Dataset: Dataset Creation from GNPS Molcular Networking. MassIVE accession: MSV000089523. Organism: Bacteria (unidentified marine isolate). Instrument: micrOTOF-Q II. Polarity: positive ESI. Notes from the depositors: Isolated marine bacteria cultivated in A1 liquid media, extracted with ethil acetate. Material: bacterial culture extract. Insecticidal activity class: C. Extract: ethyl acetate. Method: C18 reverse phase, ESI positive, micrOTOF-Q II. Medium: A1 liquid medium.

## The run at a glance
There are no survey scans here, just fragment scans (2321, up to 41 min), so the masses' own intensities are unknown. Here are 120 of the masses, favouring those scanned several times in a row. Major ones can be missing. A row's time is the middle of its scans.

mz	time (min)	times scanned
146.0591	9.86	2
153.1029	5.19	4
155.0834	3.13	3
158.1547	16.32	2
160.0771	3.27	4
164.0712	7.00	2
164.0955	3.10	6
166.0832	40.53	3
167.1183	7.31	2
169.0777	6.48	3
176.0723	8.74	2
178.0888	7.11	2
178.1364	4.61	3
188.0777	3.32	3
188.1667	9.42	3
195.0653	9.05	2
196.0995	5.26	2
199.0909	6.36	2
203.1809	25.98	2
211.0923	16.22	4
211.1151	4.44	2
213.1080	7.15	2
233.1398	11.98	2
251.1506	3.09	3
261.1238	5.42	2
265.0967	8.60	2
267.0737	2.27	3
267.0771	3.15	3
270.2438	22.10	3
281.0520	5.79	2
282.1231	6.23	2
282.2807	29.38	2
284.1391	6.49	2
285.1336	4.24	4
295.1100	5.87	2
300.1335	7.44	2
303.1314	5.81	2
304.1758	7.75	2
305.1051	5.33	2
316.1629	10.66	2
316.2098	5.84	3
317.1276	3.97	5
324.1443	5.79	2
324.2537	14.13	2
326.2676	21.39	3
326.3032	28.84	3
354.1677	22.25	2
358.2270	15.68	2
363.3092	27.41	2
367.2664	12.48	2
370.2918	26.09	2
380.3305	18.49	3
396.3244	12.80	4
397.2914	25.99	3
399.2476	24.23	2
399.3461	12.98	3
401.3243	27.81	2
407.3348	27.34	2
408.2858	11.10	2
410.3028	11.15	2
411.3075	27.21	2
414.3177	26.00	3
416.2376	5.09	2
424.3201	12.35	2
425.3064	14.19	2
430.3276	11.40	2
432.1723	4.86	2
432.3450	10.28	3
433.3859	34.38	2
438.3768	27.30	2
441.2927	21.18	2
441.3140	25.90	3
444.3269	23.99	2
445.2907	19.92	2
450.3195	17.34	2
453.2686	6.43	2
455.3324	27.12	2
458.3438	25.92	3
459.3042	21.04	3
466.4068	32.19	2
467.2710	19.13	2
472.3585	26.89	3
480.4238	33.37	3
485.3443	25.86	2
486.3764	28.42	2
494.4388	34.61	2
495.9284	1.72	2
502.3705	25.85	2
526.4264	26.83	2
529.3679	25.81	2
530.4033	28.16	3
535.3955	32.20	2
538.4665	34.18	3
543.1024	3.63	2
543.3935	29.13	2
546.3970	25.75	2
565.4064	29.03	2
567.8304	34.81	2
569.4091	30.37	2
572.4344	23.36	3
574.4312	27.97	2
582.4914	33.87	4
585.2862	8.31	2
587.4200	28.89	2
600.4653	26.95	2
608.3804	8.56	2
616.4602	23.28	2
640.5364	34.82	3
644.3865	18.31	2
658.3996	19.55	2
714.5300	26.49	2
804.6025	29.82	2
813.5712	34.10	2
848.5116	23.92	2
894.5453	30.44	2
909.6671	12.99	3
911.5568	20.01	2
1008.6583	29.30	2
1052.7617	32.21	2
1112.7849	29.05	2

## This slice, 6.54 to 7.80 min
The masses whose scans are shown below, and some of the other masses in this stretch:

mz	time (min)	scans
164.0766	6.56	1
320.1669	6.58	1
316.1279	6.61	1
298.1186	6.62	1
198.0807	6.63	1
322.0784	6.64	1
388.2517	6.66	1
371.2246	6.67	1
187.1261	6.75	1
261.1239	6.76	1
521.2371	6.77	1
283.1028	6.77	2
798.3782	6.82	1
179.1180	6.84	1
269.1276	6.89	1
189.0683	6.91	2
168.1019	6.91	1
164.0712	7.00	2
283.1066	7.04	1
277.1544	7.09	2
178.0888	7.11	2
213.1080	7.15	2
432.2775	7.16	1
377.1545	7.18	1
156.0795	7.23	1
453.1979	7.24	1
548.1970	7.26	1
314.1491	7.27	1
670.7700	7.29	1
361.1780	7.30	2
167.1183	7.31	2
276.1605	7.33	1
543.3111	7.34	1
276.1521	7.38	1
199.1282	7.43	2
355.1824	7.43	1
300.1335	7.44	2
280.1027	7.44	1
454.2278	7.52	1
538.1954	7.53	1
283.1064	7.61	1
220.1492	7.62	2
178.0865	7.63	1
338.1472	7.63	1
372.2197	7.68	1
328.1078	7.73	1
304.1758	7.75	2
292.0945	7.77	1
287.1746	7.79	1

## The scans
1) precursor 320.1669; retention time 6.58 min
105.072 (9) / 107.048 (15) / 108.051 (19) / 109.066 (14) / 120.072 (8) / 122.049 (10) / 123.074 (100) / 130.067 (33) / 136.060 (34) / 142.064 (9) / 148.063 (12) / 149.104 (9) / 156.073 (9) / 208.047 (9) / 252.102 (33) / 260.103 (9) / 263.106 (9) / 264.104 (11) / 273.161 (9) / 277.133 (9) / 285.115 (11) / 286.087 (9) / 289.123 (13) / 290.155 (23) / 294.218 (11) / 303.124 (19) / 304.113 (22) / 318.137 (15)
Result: Precursor loses CH2O to 290.155, CH5N to 289.123, C4H8 to 264.104, C5H8 to 252.102. No formula scored well. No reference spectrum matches.

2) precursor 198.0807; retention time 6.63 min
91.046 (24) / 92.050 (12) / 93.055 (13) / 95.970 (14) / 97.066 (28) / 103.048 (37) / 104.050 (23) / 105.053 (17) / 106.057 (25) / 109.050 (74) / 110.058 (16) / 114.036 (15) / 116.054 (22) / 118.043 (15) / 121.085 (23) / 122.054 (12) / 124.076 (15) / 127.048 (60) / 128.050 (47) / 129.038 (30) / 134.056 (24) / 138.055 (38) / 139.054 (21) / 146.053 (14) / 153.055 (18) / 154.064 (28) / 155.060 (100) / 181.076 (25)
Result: By mass alone: 105.053 C4H9O3+. No formula scored well. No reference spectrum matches.

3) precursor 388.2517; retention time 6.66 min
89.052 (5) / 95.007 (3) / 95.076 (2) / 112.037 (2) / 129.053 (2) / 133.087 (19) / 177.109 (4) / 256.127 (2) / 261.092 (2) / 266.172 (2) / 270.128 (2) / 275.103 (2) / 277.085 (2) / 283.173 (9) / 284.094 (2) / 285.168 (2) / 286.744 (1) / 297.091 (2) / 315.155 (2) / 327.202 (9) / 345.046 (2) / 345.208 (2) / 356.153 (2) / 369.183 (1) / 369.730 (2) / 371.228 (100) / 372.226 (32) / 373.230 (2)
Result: [M+NH4]+ of C16H34O9, probably Octaethylene glycol, OCCOCCOCCOCCOCCOCCOCCOCCO.
Structure candidates for C16H34O9 [M+NH4]+, most likely first:
- Octaethylene glycol, OCCOCCOCCOCCOCCOCCOCCOCCO, p=85%
- none of these, p=15%
Peaks:
- 283.173 C12H27O7+ from *OCCOCCOCCOCCOCCOCCO
- 327.202 C14H31O8+ from *OCCOCCOCCOCCOCCOCCOCCO
- 371.228 C16H35O9+ (NH3 lost)

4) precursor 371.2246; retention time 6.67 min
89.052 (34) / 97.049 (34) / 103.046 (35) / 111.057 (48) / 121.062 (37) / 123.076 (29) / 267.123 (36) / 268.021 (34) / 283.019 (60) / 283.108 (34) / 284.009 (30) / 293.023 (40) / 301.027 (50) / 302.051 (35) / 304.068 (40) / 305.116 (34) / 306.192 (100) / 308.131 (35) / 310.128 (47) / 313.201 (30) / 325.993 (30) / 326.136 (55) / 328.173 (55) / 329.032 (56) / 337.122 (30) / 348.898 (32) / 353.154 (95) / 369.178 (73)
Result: Comes out with scan 3, and together they fit one molecule, C16H34O9, as [M+NH4]+ there and [M+H]+ here. The ion is then C16H35O9+.

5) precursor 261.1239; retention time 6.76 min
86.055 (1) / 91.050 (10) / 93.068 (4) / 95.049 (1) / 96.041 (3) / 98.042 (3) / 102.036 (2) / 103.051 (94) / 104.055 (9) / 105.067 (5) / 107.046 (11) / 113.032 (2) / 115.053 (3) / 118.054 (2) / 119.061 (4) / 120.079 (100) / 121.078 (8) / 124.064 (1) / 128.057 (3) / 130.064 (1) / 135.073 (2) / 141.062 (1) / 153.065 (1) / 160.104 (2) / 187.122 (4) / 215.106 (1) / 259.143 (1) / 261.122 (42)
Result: Likely formula C14H16N2O3 ([M+H]+, ion C14H17N2O3+).
Peaks:
- 91.050 C2H7N2O2+
- 103.051 C3H7N2O2+
- 105.067 C3H9N2O2+
- 107.046 C2H7N2O3+
- 120.079 C8H10N+
- 261.122 precursor

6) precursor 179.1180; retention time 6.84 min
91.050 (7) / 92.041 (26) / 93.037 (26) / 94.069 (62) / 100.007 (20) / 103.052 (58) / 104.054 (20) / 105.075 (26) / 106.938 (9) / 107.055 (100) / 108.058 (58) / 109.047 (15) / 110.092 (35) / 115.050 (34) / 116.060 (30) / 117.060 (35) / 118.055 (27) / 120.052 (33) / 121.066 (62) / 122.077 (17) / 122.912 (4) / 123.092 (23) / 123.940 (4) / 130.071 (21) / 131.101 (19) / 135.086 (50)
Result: By mass alone: 123.092 C7H11N2+. No formula scored well. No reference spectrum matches.

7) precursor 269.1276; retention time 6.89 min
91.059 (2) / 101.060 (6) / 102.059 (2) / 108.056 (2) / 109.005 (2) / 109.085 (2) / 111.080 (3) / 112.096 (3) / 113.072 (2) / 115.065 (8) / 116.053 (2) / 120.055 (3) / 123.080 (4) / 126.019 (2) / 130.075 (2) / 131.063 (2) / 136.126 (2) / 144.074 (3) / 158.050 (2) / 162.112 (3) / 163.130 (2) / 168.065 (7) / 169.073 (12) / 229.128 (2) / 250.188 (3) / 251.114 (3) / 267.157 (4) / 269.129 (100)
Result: Precursor loses H2O to 251.114. By mass alone: 113.072 C5H9N2O+. No formula scored well. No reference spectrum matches.

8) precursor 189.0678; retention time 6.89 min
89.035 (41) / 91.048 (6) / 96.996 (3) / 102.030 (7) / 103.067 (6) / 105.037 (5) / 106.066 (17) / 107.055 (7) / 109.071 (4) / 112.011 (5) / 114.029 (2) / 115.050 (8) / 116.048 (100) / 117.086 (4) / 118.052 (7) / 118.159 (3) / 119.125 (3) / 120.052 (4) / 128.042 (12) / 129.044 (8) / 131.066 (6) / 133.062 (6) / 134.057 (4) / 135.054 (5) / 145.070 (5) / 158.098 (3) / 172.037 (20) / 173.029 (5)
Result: Ion formula probably C10H9N2O2+.
Peaks:
- 89.035 C2H5N2O2+
- 106.066 C7H8N+ (C3HNO2 lost)
- 116.048 C8H6N+ (C2H3NO2 lost)
- 129.044 C8H5N2+ (C2H4O2 lost)
- 133.062 C9H9O+ (CN2O lost)
- 135.054 C7H7N2O+ (C3H2O lost)
- 172.037 C10H6NO2+ (NH3 lost)

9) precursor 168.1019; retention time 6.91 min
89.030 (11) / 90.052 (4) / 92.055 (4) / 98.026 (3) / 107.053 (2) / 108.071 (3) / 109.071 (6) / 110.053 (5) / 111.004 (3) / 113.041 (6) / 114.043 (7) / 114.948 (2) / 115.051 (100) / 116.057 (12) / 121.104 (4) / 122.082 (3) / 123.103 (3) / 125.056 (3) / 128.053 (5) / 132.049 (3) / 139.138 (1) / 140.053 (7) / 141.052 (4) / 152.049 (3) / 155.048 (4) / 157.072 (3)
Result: Ion formula probably C9H14NO2+. This scan alone may not settle the call. Some main peaks are unassigned, so the spectrum may be mixed.

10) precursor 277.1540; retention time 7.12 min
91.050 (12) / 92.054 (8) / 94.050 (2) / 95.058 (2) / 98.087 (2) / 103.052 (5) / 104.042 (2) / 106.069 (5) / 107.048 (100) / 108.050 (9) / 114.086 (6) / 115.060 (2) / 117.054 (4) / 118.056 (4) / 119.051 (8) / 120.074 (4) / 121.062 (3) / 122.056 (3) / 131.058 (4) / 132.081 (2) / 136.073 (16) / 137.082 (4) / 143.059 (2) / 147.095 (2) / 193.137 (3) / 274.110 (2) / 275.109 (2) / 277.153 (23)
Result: Likely Cyclo(Tyr-Leu), CC(C)CC1NC(=O)C(Cc2ccc(O)cc2)NC1=O or a close isomer (C15H20N2O3, [M+H]+).
Structure candidates for C15H20N2O3 [M+H]+, most likely first:
- Cyclo(Tyr-Leu), CC(C)CC1NC(=O)C(Cc2ccc(O)cc2)NC1=O, p=36%
- CCC(C)C1NC(=O)C(Cc2ccc(O)cc2)NC1=O, p=14%
- none of these, p=50%
Peaks:
- 91.050 C2H7N2O2+
- 103.052 C8H7+
- 107.048 C7H7O+
- 117.054 C5H9O3+
- 131.058 C8H7N2+
- 277.153 precursor

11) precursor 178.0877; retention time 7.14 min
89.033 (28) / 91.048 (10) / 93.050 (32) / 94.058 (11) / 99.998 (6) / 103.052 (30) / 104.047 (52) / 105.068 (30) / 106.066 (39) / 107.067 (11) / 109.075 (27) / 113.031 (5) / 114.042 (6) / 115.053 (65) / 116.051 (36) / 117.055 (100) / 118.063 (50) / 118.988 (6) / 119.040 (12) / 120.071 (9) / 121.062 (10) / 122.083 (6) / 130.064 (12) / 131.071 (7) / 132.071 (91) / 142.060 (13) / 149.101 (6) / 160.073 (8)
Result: Ion formula C10H12NO2+; adduct and structure open. This scan alone may not settle the call. Some main peaks are unassigned, so the spectrum may be mixed.

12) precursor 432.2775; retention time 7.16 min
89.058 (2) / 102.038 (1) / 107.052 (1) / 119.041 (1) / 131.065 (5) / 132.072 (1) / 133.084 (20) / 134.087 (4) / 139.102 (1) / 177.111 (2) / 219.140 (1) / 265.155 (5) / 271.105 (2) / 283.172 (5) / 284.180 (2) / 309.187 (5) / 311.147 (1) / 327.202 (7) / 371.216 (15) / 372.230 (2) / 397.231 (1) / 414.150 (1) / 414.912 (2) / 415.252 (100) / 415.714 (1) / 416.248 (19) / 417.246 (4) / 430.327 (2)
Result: [M+NH4]+ of C18H38O10; best candidate, uncertain: Nonaethylene glycol, OCCOCCOCCOCCOCCOCCOCCOCCOCCO.
Structure candidates for C18H38O10 [M+NH4]+, most likely first:
- Nonaethylene glycol, OCCOCCOCCOCCOCCOCCOCCOCCOCCO, p=62%
- none of these, p=38%
Peaks:
- 133.084 C6H13O3+
- 283.172 C12H27O7+
- 327.202 C14H31O8+
- 415.252 C18H39O10+ (NH3 lost)
- 416.248 C17H38NO10+ (CH4 lost)

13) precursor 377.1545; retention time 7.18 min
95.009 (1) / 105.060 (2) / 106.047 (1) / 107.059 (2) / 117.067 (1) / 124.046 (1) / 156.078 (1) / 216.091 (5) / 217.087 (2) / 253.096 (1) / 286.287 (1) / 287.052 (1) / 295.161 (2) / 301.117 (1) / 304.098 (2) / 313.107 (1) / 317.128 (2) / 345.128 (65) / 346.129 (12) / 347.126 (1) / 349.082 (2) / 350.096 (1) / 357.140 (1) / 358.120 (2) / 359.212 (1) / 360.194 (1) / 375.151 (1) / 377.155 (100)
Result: Precursor loses CH4O to 345.128. Ranked ion formulas (unconfirmed): C19H25N2O4S+, score 0.12. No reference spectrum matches.

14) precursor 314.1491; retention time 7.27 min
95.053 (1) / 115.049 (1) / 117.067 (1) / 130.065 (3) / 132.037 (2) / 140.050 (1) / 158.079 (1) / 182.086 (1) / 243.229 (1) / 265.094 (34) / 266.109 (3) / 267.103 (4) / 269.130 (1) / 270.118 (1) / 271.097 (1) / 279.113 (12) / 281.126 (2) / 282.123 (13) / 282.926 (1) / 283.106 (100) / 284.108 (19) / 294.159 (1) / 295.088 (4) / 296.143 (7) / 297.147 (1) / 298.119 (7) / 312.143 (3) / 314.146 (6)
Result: Precursor loses CH5N to 283.106, CH4O to 282.123. Ranked ion formulas (unconfirmed): C17H20N3O3+, score 0.53. If right, neutral C17H19N3O3, [M+H]+. Under C17H20N3O3+: assigned ions: 298.119 C16H16N3O3+, 283.106 C16H15N2O3+, 282.123 C16H16N3O2+, 279.113 C17H15N2O2+, 265.094 C16H13N2O2+. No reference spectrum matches.

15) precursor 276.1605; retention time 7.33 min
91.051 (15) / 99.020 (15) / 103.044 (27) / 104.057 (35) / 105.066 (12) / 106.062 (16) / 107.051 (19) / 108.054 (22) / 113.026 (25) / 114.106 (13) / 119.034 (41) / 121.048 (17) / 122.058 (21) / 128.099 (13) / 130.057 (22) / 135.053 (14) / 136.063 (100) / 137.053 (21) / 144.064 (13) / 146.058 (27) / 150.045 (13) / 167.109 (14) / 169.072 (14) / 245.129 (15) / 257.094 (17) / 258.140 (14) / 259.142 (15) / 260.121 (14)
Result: Precursor loses C6H10O5 to 114.106. No formula scored well. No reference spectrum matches.

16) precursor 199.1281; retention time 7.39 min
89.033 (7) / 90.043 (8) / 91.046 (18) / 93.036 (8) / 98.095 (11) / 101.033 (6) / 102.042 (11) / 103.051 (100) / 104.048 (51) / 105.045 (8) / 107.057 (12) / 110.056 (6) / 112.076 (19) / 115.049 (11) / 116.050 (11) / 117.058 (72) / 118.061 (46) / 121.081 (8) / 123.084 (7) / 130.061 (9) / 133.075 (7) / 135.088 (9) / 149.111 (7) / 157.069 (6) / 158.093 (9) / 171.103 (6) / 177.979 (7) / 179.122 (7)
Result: No formula scored well. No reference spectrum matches.

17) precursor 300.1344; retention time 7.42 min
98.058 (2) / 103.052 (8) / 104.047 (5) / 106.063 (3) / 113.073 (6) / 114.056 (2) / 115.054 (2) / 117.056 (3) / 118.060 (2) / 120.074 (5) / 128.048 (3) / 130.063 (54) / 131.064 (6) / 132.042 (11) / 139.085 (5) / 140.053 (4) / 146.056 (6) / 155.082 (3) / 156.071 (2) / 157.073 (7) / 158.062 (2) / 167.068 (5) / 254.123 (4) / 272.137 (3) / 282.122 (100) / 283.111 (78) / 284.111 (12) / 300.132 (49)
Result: Likely formula C16H17N3O3 ([M+H]+, ion C16H18N3O3+).
Structure candidates for C16H17N3O3 [M+H]+, most likely first:
- O=C1C2CC3(O)c4ccccc4NC3N2C(=O)C2CCCN12, p=48%
- none of these, p=52%
Peaks:
- 103.052 C8H7+
- 104.047 C7H6N+
- 130.063 C9H8N+
- 132.042 C8H6NO+
- 139.085 C7H11N2O+
- 146.056 C4H8N3O3+
- 282.122 C16H16N3O2+ (H2O lost)
- 300.132 precursor

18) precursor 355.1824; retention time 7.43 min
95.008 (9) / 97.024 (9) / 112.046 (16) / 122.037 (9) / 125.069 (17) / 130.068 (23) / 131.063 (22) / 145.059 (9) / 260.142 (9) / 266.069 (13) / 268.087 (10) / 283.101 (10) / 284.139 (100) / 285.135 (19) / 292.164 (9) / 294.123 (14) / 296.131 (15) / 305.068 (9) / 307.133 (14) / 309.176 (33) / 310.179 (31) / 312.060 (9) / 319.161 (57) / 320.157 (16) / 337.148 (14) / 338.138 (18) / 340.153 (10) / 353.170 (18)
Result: Precursor loses 2 H2O to 319.161, CH2O2 to 309.176. No formula scored well. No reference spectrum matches.

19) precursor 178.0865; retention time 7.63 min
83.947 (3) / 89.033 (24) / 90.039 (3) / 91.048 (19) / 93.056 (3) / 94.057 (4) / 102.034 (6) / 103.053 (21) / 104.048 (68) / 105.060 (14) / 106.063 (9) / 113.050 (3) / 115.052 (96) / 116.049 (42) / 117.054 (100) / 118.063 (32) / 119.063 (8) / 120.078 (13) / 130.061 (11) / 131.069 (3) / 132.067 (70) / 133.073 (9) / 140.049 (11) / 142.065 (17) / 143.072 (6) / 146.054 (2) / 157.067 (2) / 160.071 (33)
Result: Likely formula C10H11NO2 ([M+H]+, ion C10H12NO2+). Some main peaks are unassigned, so the spectrum may be mixed.

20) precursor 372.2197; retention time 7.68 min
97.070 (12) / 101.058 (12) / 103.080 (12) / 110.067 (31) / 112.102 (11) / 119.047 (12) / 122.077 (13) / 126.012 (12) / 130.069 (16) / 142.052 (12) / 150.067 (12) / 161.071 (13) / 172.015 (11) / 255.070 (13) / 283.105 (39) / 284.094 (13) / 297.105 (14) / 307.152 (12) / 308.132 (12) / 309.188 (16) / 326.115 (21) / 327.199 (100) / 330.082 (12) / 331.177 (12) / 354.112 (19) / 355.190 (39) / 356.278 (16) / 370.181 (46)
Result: Precursor loses NH3 to 355.190, CH3NO to 327.199. No formula scored well. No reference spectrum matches.

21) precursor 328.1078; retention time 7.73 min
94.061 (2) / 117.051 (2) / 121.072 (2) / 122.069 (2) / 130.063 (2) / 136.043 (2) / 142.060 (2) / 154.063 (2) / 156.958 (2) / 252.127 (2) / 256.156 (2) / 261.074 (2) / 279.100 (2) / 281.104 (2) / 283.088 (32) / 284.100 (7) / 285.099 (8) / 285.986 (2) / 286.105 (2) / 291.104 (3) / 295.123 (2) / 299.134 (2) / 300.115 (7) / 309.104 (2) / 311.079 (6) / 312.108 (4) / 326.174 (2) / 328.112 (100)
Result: Precursor loses NH3 to 311.079, HNCO to 285.099. Ranked ion formulas (unconfirmed): C20H14N3O2+, score 0.70. If right, neutral C20H13N3O2, [M+H]+. Under C20H14N3O2+: fragments: 311.079 C20H11N2O2+, 300.115 C19H14N3O+, 285.099 C19H13N2O+, 283.088 C19H11N2O+, 154.063 C11H8N+, 130.063 C9H8N+. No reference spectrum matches.

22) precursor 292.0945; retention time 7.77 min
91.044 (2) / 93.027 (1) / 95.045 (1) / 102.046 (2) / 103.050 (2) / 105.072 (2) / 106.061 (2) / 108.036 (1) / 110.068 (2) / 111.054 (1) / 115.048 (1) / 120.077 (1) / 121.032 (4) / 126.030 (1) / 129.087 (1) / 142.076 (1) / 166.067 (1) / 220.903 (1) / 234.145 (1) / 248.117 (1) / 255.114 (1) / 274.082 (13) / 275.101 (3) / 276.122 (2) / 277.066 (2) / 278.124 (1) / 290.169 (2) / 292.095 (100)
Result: Precursor loses H2O to 274.082. By mass alone: 115.048 C4H7N2O2+. No formula scored well. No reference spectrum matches.

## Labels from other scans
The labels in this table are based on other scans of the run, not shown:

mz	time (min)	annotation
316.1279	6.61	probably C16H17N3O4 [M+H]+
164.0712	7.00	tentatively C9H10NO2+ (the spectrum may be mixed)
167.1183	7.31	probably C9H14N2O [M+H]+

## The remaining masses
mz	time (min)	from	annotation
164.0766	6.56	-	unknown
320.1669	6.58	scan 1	unknown
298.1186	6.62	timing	probably [M+H-H2O]+ of the molecule that gives 316.1279 (C16H17N3O4)
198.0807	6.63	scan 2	unknown
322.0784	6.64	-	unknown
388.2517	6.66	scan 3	likely Octaethylene glycol, C16H34O9 [M+NH4]+, usually a lab contaminant
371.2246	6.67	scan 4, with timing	probably [M+H]+ of the molecule that gives 388.2517 (likely Octaethylene glycol), usually a lab contaminant
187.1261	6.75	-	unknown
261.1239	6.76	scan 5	probably C14H16N2O3 [M+H]+
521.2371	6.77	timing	probably [2M+H]+ of the molecule that gives 261.1239 (C14H16N2O3)
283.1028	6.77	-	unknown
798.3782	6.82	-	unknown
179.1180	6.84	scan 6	unknown
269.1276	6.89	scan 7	unknown
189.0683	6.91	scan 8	tentatively C10H9N2O2+
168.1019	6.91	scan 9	tentatively C9H14NO2+ (the spectrum may be mixed)
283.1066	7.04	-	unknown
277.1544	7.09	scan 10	likely Cyclo(Tyr-Leu) or an isomer, C15H20N2O3 [M+H]+
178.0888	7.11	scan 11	probably C10H12NO2+ (the spectrum may be mixed)
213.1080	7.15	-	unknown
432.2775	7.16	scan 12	tentatively Nonaethylene glycol, C18H38O10 [M+NH4]+, usually a lab contaminant
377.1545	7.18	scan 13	unknown
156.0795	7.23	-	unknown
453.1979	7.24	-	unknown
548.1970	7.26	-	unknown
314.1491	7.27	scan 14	unknown
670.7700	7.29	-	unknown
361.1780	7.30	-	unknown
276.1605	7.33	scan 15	unknown
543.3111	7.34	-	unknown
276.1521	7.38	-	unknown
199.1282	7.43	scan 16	unknown
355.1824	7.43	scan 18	unknown
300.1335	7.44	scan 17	probably C16H17N3O3 [M+H]+
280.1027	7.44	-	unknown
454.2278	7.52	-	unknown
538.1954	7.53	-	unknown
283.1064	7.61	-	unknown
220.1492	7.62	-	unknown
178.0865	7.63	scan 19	probably C10H11NO2 [M+H]+ (the spectrum may be mixed)
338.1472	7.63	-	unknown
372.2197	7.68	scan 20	unknown
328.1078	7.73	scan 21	unknown
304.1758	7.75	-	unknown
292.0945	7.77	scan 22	unknown
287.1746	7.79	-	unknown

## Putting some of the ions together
- At 6.61 min, 2 masses probably come from one molecule, C16H17N3O4: 316.1279 [M+H]+ and 298.1186 [M+H-H2O]+.
- At 6.66 min, 2 masses probably come from one molecule, likely Octaethylene glycol (C16H34O9), usually a lab contaminant: 388.2517 [M+NH4]+ and 371.2246 [M+H]+.
- At 6.76 min, 2 masses probably come from one molecule, C14H16N2O3: 261.1239 [M+H]+ and 521.2371 [2M+H]+.